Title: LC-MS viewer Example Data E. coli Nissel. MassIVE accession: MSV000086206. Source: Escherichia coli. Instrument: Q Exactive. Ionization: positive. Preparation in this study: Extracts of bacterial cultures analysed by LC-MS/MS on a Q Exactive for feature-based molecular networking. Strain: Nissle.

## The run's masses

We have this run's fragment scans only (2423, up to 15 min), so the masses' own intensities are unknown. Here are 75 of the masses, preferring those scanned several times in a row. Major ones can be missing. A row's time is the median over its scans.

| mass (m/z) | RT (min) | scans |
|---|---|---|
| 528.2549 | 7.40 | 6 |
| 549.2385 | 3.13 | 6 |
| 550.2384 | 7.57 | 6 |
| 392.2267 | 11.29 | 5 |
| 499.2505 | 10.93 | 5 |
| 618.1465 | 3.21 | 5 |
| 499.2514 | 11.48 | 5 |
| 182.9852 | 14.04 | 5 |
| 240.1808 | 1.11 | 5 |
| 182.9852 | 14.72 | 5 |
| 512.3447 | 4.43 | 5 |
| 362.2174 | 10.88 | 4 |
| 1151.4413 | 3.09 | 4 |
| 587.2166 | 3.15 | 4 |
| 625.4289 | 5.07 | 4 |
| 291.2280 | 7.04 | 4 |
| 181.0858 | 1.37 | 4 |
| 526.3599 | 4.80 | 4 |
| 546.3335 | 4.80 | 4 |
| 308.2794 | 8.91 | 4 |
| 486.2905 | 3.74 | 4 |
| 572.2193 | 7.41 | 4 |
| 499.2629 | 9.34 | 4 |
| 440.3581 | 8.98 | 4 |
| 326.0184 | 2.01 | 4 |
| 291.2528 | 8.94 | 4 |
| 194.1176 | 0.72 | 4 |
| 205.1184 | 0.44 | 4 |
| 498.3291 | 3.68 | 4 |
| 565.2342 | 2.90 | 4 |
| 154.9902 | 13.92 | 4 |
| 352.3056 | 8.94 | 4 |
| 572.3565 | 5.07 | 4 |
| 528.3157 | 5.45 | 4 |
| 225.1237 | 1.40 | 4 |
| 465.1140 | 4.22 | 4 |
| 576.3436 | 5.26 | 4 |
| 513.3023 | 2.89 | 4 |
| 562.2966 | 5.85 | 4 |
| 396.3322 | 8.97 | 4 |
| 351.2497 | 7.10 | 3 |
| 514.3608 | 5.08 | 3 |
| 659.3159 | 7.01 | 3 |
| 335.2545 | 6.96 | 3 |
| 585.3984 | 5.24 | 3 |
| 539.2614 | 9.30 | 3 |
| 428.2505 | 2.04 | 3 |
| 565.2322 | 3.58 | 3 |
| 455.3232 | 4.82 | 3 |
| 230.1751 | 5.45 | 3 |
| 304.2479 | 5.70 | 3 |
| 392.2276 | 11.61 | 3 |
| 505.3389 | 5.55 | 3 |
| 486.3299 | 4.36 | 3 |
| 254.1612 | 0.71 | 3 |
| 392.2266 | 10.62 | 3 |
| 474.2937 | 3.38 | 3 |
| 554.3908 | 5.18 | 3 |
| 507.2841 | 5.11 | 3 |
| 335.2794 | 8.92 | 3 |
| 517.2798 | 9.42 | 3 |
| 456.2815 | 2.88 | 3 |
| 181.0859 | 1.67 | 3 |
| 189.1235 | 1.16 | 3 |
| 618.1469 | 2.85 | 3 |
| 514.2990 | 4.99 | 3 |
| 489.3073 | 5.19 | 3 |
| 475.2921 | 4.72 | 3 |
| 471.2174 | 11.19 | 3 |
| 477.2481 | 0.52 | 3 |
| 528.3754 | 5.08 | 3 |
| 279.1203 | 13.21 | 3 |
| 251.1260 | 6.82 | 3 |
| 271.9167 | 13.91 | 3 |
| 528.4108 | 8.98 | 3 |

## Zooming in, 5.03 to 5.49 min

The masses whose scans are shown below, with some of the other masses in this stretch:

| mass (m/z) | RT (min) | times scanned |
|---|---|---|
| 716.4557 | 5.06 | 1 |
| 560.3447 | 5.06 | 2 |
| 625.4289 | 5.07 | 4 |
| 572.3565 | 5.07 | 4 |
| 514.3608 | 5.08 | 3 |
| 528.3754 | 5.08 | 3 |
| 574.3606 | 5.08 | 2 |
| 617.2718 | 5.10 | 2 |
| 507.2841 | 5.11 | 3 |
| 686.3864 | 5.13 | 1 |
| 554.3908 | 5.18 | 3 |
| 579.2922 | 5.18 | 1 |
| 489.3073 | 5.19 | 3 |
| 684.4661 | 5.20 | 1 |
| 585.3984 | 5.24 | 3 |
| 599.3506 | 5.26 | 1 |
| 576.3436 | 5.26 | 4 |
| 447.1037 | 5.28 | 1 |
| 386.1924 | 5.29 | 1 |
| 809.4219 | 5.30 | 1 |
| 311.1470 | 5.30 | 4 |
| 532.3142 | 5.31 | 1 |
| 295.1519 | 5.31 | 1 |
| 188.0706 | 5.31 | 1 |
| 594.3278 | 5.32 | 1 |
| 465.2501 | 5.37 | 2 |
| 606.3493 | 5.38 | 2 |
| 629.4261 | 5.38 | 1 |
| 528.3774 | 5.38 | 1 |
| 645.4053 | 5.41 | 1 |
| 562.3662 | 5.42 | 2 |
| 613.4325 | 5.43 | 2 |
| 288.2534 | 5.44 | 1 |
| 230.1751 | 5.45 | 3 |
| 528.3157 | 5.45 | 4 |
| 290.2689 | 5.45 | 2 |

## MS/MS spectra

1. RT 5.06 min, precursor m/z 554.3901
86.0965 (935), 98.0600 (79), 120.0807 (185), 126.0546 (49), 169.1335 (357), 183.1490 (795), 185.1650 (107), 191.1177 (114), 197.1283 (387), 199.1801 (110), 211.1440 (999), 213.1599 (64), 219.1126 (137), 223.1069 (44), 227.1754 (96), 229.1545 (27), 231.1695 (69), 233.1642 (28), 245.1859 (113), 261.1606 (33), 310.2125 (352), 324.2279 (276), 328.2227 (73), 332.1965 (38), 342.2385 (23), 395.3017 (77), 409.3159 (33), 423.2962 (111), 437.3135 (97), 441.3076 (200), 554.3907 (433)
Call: Ion C28H52N5O6+, likely [M+H]+ of C28H51N5O6; structure open. Confidence 0.99.
Peaks: 554.3907 precursor; 441.3076 C22H41N4O5+; 437.3135 C23H41N4O4+; 423.2962 C22H39N4O4+; 395.3017 C21H39N4O3+; 328.2227 C16H30N3O4+; 324.2279 C17H30N3O3+; 310.2125 C16H28N3O3+; 245.1859 C12H25N2O3+; 231.1695 C11H23N2O3+; 227.1754 C12H23N2O2+; 219.1126 C12H15N2O2+; 213.1599 C11H21N2O2+; 211.1440 C11H19N2O2+; 199.1801 C11H23N2O+; 197.1283 C10H17N2O2+; 191.1177 C11H15N2O+; 185.1650 C10H21N2O+; 183.1490 C10H19N2O+; 169.1335 C9H17N2O+; 126.0546 C6H8NO2+; 120.0807 C8H10N+; 98.0600 C5H8NO+; 86.0965 C5H12N+

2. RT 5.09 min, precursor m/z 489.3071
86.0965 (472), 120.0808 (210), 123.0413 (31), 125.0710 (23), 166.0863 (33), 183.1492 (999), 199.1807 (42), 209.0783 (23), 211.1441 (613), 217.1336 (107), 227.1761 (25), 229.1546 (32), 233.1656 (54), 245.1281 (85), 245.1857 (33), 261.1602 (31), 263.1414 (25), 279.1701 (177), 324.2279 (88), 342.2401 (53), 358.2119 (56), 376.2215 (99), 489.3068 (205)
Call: Ion C26H41N4O5+, likely [M+H]+ of C26H40N4O5; structure open. Confidence 0.99. Class: Polypeptides.
Peaks: 489.3068 precursor; 358.2119 C20H28N3O3+; 324.2279 C17H30N3O3+; 279.1701 C15H23N2O3+; 245.1281 C14H17N2O2+; 233.1656 C14H21N2O+; 217.1336 C13H17N2O+; 211.1441 C11H19N2O2+; 199.1807 C11H23N2O+; 183.1492 C10H19N2O+; 120.0808 C8H10N+; 86.0965 C5H12N+

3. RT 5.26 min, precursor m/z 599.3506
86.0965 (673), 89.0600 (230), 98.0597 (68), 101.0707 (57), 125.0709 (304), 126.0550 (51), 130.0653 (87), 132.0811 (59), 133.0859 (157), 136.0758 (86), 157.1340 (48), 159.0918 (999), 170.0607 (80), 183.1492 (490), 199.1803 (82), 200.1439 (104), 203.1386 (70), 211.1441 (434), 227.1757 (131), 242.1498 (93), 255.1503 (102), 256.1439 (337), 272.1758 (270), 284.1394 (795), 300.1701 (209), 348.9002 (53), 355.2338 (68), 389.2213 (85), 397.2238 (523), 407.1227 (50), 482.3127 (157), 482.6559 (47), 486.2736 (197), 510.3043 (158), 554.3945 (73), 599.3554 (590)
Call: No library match. Formula: undetermined. Low-mass fragments fit 159.0918 C10H11N2+, 136.0758 C8H10NO+, 133.0859 C6H13O3+, 132.0811 C9H10N+, 130.0653 C9H8N+, 126.0550 C6H8NO2+, 125.0709 C6H9N2O+, 101.0707 C4H9N2O+, 89.0600 C4H9O2+, 86.0965 C5H12N+.

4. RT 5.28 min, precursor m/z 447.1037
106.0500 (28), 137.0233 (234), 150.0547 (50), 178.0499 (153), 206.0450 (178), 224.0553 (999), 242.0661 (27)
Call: Best ion formula, uncertain: C20H19N2O10+. Confidence 0.88.
Peaks: 224.0553 C10H10NO5+; 206.0450 C10H8NO4+; 178.0499 C9H8NO3+; 150.0547 C8H8NO2+; 137.0233 C7H5O3+

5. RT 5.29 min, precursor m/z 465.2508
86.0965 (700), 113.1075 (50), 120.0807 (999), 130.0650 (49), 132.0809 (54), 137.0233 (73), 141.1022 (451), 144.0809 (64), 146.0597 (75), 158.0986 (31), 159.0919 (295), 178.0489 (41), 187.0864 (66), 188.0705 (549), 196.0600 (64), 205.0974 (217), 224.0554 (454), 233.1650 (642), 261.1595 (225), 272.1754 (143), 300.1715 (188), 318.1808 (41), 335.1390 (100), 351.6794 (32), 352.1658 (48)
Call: Ion C26H33N4O4+, likely [M+H]+ of C26H32N4O4; structure open. This scan alone may not settle the call. Confidence 0.80.
Structure candidates for C26H32N4O4 [M+H]+, most likely first: CCC(C)C(N)C(=O)NC(Cc1c[nH]c2ccccc12)C(=O)NC(Cc1ccccc1)C(=O)O: 38%; CC(C)CC(N)C(=O)NC(Cc1c[nH]c2ccccc12)C(=O)NC(Cc1ccccc1)C(=O)O: 3%; something else: 59%
Peaks: 352.1658 C20H22N3O3+; 335.1390 C20H19N2O3+; 318.1808 C17H24N3O3+; 300.1715 C17H22N3O2+; 272.1754 C16H22N3O+; 261.1595 C15H21N2O2+; 233.1650 C14H21N2O+; 205.0974 C11H13N2O2+; 196.0600 C9H10NO4+; 188.0705 C11H10NO2+; 187.0864 C11H11N2O+; 159.0919 C10H11N2+; 146.0597 C9H8NO+; 144.0809 C10H10N+; 141.1022 C7H13N2O+; 137.0233 C7H5O3+; 132.0809 C9H10N+; 130.0650 C9H8N+; 120.0807 C8H10N+; 113.1075 C6H13N2+; 86.0965 C5H12N+

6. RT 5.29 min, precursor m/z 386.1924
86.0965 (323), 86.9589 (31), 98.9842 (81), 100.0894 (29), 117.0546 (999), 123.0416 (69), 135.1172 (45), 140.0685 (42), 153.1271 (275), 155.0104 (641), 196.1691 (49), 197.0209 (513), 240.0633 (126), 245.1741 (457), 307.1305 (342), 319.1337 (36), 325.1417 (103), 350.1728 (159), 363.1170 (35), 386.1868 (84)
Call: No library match. Ranked ion formulas (unconfirmed): C15H33NO8P+, score 0.11. Mass differences fit C2H8NO4P to 245.1741. Low-mass fragments fit 117.0546 C5H9O3+, 86.0965 C5H12N+.

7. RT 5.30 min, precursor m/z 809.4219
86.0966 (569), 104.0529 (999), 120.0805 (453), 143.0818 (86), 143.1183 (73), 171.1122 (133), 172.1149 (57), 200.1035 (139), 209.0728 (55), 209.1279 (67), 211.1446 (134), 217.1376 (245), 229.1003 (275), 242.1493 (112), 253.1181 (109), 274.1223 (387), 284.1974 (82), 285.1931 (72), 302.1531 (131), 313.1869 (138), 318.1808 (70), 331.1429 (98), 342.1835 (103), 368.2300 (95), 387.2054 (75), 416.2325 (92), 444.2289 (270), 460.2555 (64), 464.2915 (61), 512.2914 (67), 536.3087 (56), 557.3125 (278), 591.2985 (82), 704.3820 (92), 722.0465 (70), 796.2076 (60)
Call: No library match. Formula: undetermined. Low-mass fragments fit 143.1183 C7H15N2O+, 143.0818 C6H11N2O2+, 120.0805 C8H10N+, 86.0966 C5H12N+.

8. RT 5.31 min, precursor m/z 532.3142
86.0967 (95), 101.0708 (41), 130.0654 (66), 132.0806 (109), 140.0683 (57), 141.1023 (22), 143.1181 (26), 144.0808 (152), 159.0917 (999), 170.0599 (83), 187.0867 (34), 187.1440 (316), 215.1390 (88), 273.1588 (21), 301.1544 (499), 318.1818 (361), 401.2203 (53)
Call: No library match. Ranked ion formulas (unconfirmed): C30H43N3NaO4+, score 0.13. Low-mass fragments fit 159.0917 C10H11N2+, 144.0808 C10H10N+, 132.0806 C9H10N+, 130.0654 C9H8N+, 86.0967 C5H12N+.

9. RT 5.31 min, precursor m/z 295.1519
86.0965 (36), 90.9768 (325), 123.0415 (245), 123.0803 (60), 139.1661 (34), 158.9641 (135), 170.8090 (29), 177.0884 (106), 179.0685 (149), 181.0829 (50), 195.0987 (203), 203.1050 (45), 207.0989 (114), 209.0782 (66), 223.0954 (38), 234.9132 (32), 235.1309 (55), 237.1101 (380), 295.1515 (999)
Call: Best ion formula, uncertain: C14H24NaO5+. Confidence 0.58.
Peaks: 295.1515 precursor; 237.1101 C11H18NaO4+; 235.1309 C12H20NaO3+; 209.0782 C9H14NaO4+; 207.0989 C10H16NaO3+; 203.1050 C11H16NaO2+; 195.0987 C9H16NaO3+; 181.0829 C8H14NaO3+; 179.0685 C8H12NaO3+; 177.0884 C9H14NaO2+; 123.0803 C8H11O+; 123.0415 C5H8NaO2+

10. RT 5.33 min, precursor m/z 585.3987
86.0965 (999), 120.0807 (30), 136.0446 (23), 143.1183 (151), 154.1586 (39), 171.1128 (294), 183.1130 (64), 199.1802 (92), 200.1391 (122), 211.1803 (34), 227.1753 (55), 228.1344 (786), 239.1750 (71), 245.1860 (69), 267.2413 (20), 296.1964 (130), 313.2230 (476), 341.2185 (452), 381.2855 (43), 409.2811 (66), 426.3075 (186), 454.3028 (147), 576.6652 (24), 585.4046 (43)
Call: Ion C28H53N6O7+, likely [M+H]+ of C28H52N6O7; structure open. This scan alone may not settle the call. Confidence 0.86.
Peaks: 454.3028 C22H40N5O5+; 426.3075 C21H40N5O4+; 409.2811 C21H37N4O4+; 341.2185 C16H29N4O4+; 313.2230 C15H29N4O3+; 296.1964 C15H26N3O3+; 245.1860 C12H25N2O3+; 239.1750 C13H23N2O2+; 228.1344 C10H18N3O3+; 227.1753 C12H23N2O2+; 200.1391 C9H18N3O2+; 199.1802 C11H23N2O+; 183.1130 C9H15N2O2+; 171.1128 C8H15N2O2+; 143.1183 C7H15N2O+; 86.0965 C5H12N+

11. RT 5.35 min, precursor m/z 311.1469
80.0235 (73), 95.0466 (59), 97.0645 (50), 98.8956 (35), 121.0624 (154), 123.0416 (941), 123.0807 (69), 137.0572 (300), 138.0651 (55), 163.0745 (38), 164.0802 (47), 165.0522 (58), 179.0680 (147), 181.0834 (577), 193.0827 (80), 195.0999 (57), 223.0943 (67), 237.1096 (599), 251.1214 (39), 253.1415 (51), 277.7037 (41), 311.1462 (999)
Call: Ion C14H24NaO6+, likely [M+Na]+ of C14H24O6; structure open. This scan alone may not settle the call. Confidence 0.76.
Peaks: 311.1462 precursor; 253.1415 C12H22NaO4+; 237.1096 C11H18NaO4+; 223.0943 C10H16NaO4+; 195.0999 C9H16NaO3+; 193.0827 C9H14NaO3+; 181.0834 C8H14NaO3+; 179.0680 C8H12NaO3+; 165.0522 C7H10NaO3+; 163.0745 C10H11O2+; 137.0572 C6H10NaO2+; 123.0807 C8H11O+; 123.0416 C5H8NaO2+; 121.0624 C6H10NaO+; 97.0645 C6H9O+; 95.0466 C4H8NaO+

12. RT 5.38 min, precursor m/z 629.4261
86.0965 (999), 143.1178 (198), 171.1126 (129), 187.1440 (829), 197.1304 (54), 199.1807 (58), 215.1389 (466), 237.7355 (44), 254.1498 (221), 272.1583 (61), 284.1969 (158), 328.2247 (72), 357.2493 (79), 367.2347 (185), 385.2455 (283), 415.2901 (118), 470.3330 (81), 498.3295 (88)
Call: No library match. Formula: undetermined. Low-mass fragments fit 143.1178 C7H15N2O+, 86.0965 C5H12N+.

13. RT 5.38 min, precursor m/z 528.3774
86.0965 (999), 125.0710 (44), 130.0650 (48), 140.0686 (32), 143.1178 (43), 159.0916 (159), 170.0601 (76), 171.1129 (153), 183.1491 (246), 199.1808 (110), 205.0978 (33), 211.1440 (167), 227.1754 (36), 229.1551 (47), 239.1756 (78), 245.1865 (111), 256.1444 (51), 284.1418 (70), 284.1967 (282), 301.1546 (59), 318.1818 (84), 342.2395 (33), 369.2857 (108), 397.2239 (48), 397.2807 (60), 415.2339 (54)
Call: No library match. Formula: undetermined. Low-mass fragments fit 171.1129 C8H15N2O2+, 159.0916 C10H11N2+, 86.0965 C5H12N+.

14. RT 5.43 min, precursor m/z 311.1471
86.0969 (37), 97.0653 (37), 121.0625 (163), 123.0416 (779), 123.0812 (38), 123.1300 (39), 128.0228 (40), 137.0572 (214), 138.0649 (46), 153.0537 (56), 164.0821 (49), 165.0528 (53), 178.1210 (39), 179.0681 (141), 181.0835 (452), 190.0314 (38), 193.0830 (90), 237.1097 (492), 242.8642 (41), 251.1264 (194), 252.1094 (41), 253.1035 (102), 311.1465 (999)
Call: Ion C14H24NaO6+, likely [M+Na]+ of C14H24O6; structure open. This scan alone may not settle the call. Confidence 0.81.
Peaks: 311.1465 precursor; 251.1264 C12H20NaO4+; 237.1097 C11H18NaO4+; 193.0830 C9H14NaO3+; 181.0835 C8H14NaO3+; 179.0681 C8H12NaO3+; 165.0528 C7H10NaO3+; 153.0537 C8H9O3+; 137.0572 C6H10NaO2+; 123.0812 C8H11O+; 123.0416 C5H8NaO2+; 121.0625 C6H10NaO+; 97.0653 C6H9O+

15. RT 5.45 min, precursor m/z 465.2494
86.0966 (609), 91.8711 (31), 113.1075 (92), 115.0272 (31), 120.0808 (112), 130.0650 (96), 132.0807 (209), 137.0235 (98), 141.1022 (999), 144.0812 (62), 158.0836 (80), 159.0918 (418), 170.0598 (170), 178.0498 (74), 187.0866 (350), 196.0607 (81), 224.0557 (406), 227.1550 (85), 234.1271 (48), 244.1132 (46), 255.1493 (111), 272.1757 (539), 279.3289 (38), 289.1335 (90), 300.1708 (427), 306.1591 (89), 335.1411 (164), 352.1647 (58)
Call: Tentatively CCC(C)C(N)C(=O)NC(Cc1c[nH]c2ccccc12)C(=O)NC(Cc1ccccc1)C(=O)O or a related isomer (C26H32N4O4, [M+H]+). Confidence 0.52.
Peaks: 352.1647 C20H22N3O3+; 335.1411 C23H17N3+•; 306.1591 C19H20N3O+; 300.1708 C17H22N3O2+; 289.1335 C19H17N2O+; 272.1757 C16H22N3O+; 255.1493 C16H19N2O+; 244.1132 C18H14N+; 234.1271 C17H16N+; 227.1550 C15H19N2+; 196.0607 C9H10NO4+; 187.0866 C11H11N2O+; 178.0498 C9H8NO3+; 170.0598 C11H8NO+; 159.0918 C10H11N2+; 144.0812 C10H10N+; 141.1022 C7H13N2O+; 137.0235 C7H5O3+; 132.0807 C9H10N+; 130.0650 C9H8N+; 120.0808 C8H10N+; 113.1075 C6H13N2+; 86.0966 C5H12N+

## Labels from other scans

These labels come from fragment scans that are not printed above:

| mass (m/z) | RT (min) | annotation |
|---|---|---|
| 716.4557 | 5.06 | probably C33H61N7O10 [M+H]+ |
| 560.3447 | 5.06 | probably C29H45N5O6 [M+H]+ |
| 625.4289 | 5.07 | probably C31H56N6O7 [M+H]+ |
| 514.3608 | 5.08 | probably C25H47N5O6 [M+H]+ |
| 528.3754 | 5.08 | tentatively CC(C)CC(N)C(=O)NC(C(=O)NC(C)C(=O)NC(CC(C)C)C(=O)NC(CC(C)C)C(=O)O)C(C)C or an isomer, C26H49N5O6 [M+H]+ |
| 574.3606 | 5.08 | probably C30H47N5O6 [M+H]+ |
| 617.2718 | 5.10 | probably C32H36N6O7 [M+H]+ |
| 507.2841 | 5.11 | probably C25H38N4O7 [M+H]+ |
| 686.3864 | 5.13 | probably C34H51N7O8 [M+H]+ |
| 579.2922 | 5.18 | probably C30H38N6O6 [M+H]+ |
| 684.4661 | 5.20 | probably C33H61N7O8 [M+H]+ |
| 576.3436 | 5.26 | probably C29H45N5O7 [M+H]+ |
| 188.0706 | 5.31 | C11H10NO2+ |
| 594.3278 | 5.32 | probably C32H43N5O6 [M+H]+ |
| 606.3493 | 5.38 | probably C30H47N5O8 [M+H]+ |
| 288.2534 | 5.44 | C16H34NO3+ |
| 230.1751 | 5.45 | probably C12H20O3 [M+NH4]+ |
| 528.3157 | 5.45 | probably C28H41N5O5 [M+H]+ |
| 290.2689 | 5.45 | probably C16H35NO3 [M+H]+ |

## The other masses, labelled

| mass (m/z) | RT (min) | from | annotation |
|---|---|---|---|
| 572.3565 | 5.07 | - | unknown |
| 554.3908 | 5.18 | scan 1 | probably C28H51N5O6 [M+H]+ |
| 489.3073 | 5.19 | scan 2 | probably C26H40N4O5 [M+H]+ |
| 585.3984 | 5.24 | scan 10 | probably C28H52N6O7 [M+H]+ |
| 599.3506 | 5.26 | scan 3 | unknown |
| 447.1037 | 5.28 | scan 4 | tentatively C20H19N2O10+ |
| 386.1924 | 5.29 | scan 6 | unknown |
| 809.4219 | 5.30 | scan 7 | unknown |
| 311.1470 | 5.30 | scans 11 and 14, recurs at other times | probably C14H24O6 [M+Na]+ (perhaps background, or a peak's tail) |
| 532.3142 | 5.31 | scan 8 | unknown |
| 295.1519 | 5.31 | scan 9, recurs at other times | tentatively C14H24NaO5+ (perhaps background, or a peak's tail) |
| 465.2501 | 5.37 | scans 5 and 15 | tentatively CCC(C)C(N)C(=O)NC(Cc1c[nH]c2ccccc12)C(=O)NC(Cc1ccccc1)C(=O)O or an isomer, C26H32N4O4 [M+H]+ |
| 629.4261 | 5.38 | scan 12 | unknown |
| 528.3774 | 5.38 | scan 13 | unknown |
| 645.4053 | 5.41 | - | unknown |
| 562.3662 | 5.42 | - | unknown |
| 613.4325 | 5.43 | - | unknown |